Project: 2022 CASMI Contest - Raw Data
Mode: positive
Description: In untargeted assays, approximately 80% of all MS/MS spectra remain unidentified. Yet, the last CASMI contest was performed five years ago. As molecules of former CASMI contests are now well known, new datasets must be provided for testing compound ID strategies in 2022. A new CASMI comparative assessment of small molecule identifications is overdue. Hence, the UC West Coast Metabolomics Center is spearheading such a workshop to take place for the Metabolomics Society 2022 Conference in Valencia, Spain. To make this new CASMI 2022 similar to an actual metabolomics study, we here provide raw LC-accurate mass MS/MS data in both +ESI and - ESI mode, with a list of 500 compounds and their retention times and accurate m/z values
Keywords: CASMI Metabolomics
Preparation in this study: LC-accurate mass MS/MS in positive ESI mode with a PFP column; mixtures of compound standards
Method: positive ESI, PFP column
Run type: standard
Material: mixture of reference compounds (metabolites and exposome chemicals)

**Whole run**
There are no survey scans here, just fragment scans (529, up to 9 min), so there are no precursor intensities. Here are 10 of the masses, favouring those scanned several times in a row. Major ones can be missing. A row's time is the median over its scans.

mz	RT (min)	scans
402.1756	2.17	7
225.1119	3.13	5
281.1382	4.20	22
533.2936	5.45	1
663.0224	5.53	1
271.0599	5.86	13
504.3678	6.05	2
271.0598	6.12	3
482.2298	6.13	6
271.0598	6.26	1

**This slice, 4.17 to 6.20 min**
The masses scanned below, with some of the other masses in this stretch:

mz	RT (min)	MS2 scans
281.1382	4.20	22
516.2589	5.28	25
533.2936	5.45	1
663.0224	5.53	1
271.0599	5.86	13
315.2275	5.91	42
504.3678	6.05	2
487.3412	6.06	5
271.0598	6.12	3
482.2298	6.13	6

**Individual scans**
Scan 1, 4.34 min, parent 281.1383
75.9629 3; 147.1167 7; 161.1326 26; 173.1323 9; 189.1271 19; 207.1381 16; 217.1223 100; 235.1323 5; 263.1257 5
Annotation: C15H21O5+; most likely C15H20O5 as [M+H]+. No structure assigned. Confidence 0.96.
Peaks:
  m/z 235.1323 C14H19O3+ loss of CH2O2
  m/z 217.1223 C14H17O2+ loss of CH2O2 + H2O
  m/z 207.1381 C13H19O2+ loss of C2H2O3
  m/z 189.1271 C13H17O+ loss of C2H4O4
  m/z 173.1323 C13H17+
  m/z 161.1326 C12H17+
  m/z 147.1167 C11H15+

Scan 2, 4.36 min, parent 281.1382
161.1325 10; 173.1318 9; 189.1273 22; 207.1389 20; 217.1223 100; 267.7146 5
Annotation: C15H21O5+; most likely C15H20O5 as [M+H]+. No structure assigned. Confidence 0.96.
Peaks:
  m/z 217.1223 C14H17O2+ loss of CH2O2 + H2O
  m/z 189.1273 C13H17O+ loss of C2H4O4
  m/z 173.1318 C13H17+
  m/z 161.1325 C12H17+

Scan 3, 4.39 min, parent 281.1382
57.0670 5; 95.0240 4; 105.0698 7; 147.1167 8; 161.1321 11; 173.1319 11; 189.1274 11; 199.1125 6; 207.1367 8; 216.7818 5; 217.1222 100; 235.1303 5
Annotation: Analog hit: 8-hydroxy-4-(propan-2-ylidene)-10-oxatricyclo[7.2.1.01,5]dodecane-8-carboxylic acid | CC(C)=C1CCC23COC(C2)C(O)(C(=O)O)CCC13 | [M+H]+ | delta +13.9793 | +O -H2. Likely C15H20O5, observed as [M+H]+. Treat the relationship as a lead only.
Peaks:
  m/z 217.1222 C14H17O2+ loss of CH2O2 + H2O
  m/z 199.1125 C14H15O+
  m/z 189.1274 C13H17O+ loss of C2H4O4
  m/z 173.1319 C13H17+
  m/z 161.1321 C12H17+
  m/z 147.1167 C11H15+
  m/z 105.0698 C8H9+

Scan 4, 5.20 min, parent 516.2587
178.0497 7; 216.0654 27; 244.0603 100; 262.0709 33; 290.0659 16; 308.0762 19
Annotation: C28H38NO8+; most likely C28H37NO8 as [M+H]+. No structure assigned. Confidence 0.98.
Peaks:
  m/z 308.0762 C14H14NO7+
  m/z 290.0659 C14H12NO6+
  m/z 262.0709 C13H12NO5+
  m/z 244.0603 C13H10NO4+
  m/z 216.0654 C12H10NO3+
  m/z 178.0497 C9H8NO3+
Ranked candidates for C28H37NO8 [M+H]+:
  CC1CCC2C(C)(C)C(O)CCC2(C)C12Cc1c(O)cc3c(c1O2)C(=O)N(C(CCC(=O)O)C(=O)O)C3 (0.09)
  Spirodihydrobenzofuranlactam IV, CC1CCC2C(C)(C)C(O)CCC2(C)C12Cc1c(cc3c(c1O)CN(C(CCC(=O)O)C(=O)O)C3=O)O2 (0.03)
  something else (0.88)

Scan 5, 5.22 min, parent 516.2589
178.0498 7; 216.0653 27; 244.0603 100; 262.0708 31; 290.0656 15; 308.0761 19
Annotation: C28H38NO8+; most likely C28H37NO8 as [M+H]+. No structure assigned. Confidence 0.98.
Peaks:
  m/z 308.0761 C14H14NO7+
  m/z 290.0656 C14H12NO6+
  m/z 262.0708 C13H12NO5+
  m/z 244.0603 C13H10NO4+
  m/z 216.0653 C12H10NO3+
  m/z 178.0498 C9H8NO3+
Ranked candidates for C28H37NO8 [M+H]+:
  CC1CCC2C(C)(C)C(O)CCC2(C)C12Cc1c(O)cc3c(c1O2)C(=O)N(C(CCC(=O)O)C(=O)O)C3 (0.09)
  Spirodihydrobenzofuranlactam IV, CC1CCC2C(C)(C)C(O)CCC2(C)C12Cc1c(cc3c(c1O)CN(C(CCC(=O)O)C(=O)O)C3=O)O2 (0.03)
  something else (0.88)

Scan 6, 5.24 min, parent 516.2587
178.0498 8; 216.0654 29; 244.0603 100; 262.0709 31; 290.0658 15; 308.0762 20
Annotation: The ion is C28H38NO8+. Confidence 1.00.
Peaks:
  m/z 308.0762 C14H14NO7+
  m/z 290.0658 C14H12NO6+
  m/z 262.0709 C13H12NO5+
  m/z 244.0603 C13H10NO4+
  m/z 216.0654 C12H10NO3+
  m/z 178.0498 C9H8NO3+

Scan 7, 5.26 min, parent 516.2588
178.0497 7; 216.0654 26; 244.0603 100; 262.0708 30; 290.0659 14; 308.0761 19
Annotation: C28H38NO8+; most likely C28H37NO8 as [M+H]+. No structure assigned. Confidence 0.98. Likely class: Carboxylic acids and derivatives.
Peaks:
  m/z 308.0761 C14H14NO7+
  m/z 290.0659 C14H12NO6+
  m/z 262.0708 C13H12NO5+
  m/z 244.0603 C13H10NO4+
  m/z 216.0654 C12H10NO3+
  m/z 178.0497 C9H8NO3+
Ranked candidates for C28H37NO8 [M+H]+:
  CC1CCC2C(C)(C)C(O)CCC2(C)C12Cc1c(O)cc3c(c1O2)C(=O)N(C(CCC(=O)O)C(=O)O)C3 (0.09)
  Spirodihydrobenzofuranlactam IV, CC1CCC2C(C)(C)C(O)CCC2(C)C12Cc1c(cc3c(c1O)CN(C(CCC(=O)O)C(=O)O)C3=O)O2 (0.03)
  something else (0.88)

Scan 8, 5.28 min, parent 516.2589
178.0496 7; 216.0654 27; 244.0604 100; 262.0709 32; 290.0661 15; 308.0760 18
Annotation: C28H38NO8+; most likely C28H37NO8 as [M+H]+. No structure assigned. Confidence 0.98.
Peaks:
  m/z 308.0760 C14H14NO7+
  m/z 290.0661 C14H12NO6+
  m/z 262.0709 C13H12NO5+
  m/z 244.0604 C13H10NO4+
  m/z 216.0654 C12H10NO3+
  m/z 178.0496 C9H8NO3+
Ranked candidates for C28H37NO8 [M+H]+:
  CC1CCC2C(C)(C)C(O)CCC2(C)C12Cc1c(O)cc3c(c1O2)C(=O)N(C(CCC(=O)O)C(=O)O)C3 (0.09)
  Spirodihydrobenzofuranlactam IV, CC1CCC2C(C)(C)C(O)CCC2(C)C12Cc1c(cc3c(c1O)CN(C(CCC(=O)O)C(=O)O)C3=O)O2 (0.03)
  something else (0.88)

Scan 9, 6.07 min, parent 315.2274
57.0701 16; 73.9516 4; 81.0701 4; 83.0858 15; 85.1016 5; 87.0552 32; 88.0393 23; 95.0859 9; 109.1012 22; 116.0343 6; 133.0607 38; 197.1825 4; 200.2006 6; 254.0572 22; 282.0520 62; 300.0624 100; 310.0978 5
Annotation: The ion is C16H31N2O4+.

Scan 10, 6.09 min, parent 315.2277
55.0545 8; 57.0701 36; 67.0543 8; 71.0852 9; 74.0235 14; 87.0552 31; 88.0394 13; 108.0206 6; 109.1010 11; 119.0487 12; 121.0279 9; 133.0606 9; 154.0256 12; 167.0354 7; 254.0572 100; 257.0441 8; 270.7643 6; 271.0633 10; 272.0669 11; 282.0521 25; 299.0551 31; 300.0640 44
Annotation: The ion is C16H31N2O4+. Much of the strong signal is not assigned to this ion.

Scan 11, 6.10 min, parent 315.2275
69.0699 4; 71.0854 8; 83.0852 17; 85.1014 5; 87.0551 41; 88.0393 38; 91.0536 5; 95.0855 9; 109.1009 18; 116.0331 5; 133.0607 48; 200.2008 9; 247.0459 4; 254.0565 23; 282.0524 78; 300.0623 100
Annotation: The ion is C16H31N2O4+.

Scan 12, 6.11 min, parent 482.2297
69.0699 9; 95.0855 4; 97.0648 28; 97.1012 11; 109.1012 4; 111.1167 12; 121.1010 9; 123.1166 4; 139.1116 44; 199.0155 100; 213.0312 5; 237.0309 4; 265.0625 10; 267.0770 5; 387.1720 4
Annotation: [M+NH4]+ of C25H33ClO6, probably CC(=O)OC(CC1(C)C(C)CCC(=O)C1C)C(C)=CCc1c(O)c(Cl)c(C)c(C=O)c1O. Confidence 0.75.
Peaks:
  m/z 387.1720 C23H28ClO3+
  m/z 265.0625 C14H14ClO3+
  m/z 237.0309 C12H10ClO3+
  m/z 213.0312 C10H10ClO3+
  m/z 199.0155 C9H8ClO3+
  m/z 139.1116 C9H15O+
  m/z 121.1010 C9H13+
  m/z 111.1167 C8H15+
  m/z 97.1012 C7H13+
  m/z 97.0648 C6H9O+
  m/z 69.0699 C5H9+
Ranked candidates for C25H33ClO6 [M+NH4]+:
  CC(=O)OC(CC1(C)C(C)CCC(=O)C1C)C(C)=CCc1c(O)c(Cl)c(C)c(C=O)c1O (0.75)
  something else (0.25)

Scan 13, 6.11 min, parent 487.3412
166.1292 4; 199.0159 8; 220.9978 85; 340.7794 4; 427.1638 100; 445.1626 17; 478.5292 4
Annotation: The ion is C30H47O5+. A better scan would help confirm this. Much of the strong signal is not assigned to this ion.

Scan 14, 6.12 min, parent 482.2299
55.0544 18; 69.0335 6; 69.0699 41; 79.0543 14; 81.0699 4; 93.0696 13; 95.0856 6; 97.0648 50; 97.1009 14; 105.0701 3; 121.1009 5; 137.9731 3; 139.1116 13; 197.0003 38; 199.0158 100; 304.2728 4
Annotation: [M+NH4]+ of C25H33ClO6, probably CC(=O)OC(CC1(C)C(C)CCC(=O)C1C)C(C)=CCc1c(O)c(Cl)c(C)c(C=O)c1O. Confidence 0.72.
Peaks:
  m/z 199.0158 C9H8ClO3+
  m/z 197.0003 C9H6ClO3+
  m/z 139.1116 C9H15O+
  m/z 121.1009 C9H13+
  m/z 97.1009 C7H13+
  m/z 97.0648 C6H9O+
  m/z 95.0856 C7H11+
  m/z 93.0696 C7H9+
  m/z 81.0699 C6H9+
  m/z 79.0543 C6H7+
  m/z 69.0699 C5H9+
  m/z 69.0335 C4H5O+
  m/z 55.0544 C4H7+
Ranked candidates for C25H33ClO6 [M+NH4]+:
  CC(=O)OC(CC1(C)C(C)CCC(=O)C1C)C(C)=CCc1c(O)c(Cl)c(C)c(C=O)c1O (0.72)
  something else (0.28)

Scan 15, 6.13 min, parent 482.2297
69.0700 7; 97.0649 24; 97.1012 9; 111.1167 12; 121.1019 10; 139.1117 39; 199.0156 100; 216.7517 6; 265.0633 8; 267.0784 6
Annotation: [M+NH4]+ of C25H33ClO6, probably CC(=O)OC(CC1(C)C(C)CCC(=O)C1C)C(C)=CCc1c(O)c(Cl)c(C)c(C=O)c1O. Confidence 0.76.
Peaks:
  m/z 267.0784 C14H16ClO3+
  m/z 265.0633 C14H14ClO3+
  m/z 199.0156 C9H8ClO3+
  m/z 139.1117 C9H15O+
  m/z 121.1019 C9H13+
  m/z 111.1167 C8H15+
  m/z 97.1012 C7H13+
  m/z 97.0649 C6H9O+
  m/z 69.0700 C5H9+
Ranked candidates for C25H33ClO6 [M+NH4]+:
  CC(=O)OC(CC1(C)C(C)CCC(=O)C1C)C(C)=CCc1c(O)c(Cl)c(C)c(C=O)c1O (0.76)
  something else (0.24)

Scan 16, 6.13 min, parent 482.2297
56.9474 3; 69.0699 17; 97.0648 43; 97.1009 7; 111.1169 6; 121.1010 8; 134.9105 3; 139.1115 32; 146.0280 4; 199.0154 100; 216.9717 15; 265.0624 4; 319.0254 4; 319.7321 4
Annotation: [M+NH4]+ of C25H33ClO6, probably CC(=O)OC(CC1(C)C(C)CCC(=O)C1C)C(C)=CCc1c(O)c(Cl)c(C)c(C=O)c1O. Confidence 0.75.
Peaks:
  m/z 199.0154 C9H8ClO3+
  m/z 139.1115 C9H15O+
  m/z 121.1010 C9H13+
  m/z 111.1169 C8H15+
  m/z 97.1009 C7H13+
  m/z 97.0648 C6H9O+
  m/z 69.0699 C5H9+
Ranked candidates for C25H33ClO6 [M+NH4]+:
  CC(=O)OC(CC1(C)C(C)CCC(=O)C1C)C(C)=CCc1c(O)c(Cl)c(C)c(C=O)c1O (0.75)
  something else (0.25)

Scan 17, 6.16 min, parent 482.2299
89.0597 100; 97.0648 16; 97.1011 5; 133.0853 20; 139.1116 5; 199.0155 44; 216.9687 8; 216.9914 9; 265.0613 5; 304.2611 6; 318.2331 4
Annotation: [M+NH4]+ of C25H33ClO6, probably CC(=O)OC(CC1(C)C(C)CCC(=O)C1C)C(C)=CCc1c(O)c(Cl)c(C)c(C=O)c1O. A better scan would help confirm this. Confidence 0.70.
Peaks:
  m/z 199.0155 C9H8ClO3+
  m/z 139.1116 C9H15O+
  m/z 97.1011 C7H13+
  m/z 97.0648 C6H9O+
Ranked candidates for C25H33ClO6 [M+NH4]+:
  CC(=O)OC(CC1(C)C(C)CCC(=O)C1C)C(C)=CCc1c(O)c(Cl)c(C)c(C=O)c1O (0.70)
  something else (0.30)

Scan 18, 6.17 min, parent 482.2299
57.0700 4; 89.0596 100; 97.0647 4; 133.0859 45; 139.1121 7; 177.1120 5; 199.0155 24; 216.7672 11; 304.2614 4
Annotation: Tentatively CC(=O)OC(CC1(C)C(C)CCC(=O)C1C)C(C)=CCc1c(O)c(Cl)c(C)c(C=O)c1O (C25H33ClO6, [M+NH4]+). A better scan would help confirm this. Confidence 0.69.
Peaks:
  m/z 199.0155 C9H8ClO3+
  m/z 139.1121 C9H15O+
Ranked candidates for C25H33ClO6 [M+NH4]+:
  CC(=O)OC(CC1(C)C(C)CCC(=O)C1C)C(C)=CCc1c(O)c(Cl)c(C)c(C=O)c1O (0.69)
  something else (0.31)

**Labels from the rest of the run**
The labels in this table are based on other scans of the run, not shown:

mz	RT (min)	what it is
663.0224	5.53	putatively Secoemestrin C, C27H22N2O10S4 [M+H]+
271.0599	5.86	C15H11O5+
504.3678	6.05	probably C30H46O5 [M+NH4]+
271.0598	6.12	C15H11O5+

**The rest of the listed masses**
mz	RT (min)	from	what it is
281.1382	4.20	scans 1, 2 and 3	probably C15H20O5 [M+H]+
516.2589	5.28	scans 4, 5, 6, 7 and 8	probably C28H37NO8 [M+H]+
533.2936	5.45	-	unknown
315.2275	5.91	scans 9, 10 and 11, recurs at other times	probably C16H31N2O4+ (perhaps background, or a peak's tail)
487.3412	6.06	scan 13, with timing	probably [M+H]+ of the molecule that gives 504.3678 (C30H46O5)
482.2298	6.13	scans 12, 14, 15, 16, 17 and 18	likely CC(=O)OC(CC1(C)C(C)CCC(=O)C1C)C(C)=CCc1c(O)c(Cl)c(C)c(C=O)c1O, C25H33ClO6 [M+NH4]+

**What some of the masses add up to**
- At 6.05 min, 2 masses probably come from one molecule, C30H46O5: 504.3678 [M+NH4]+ and 487.3412 [M+H]+.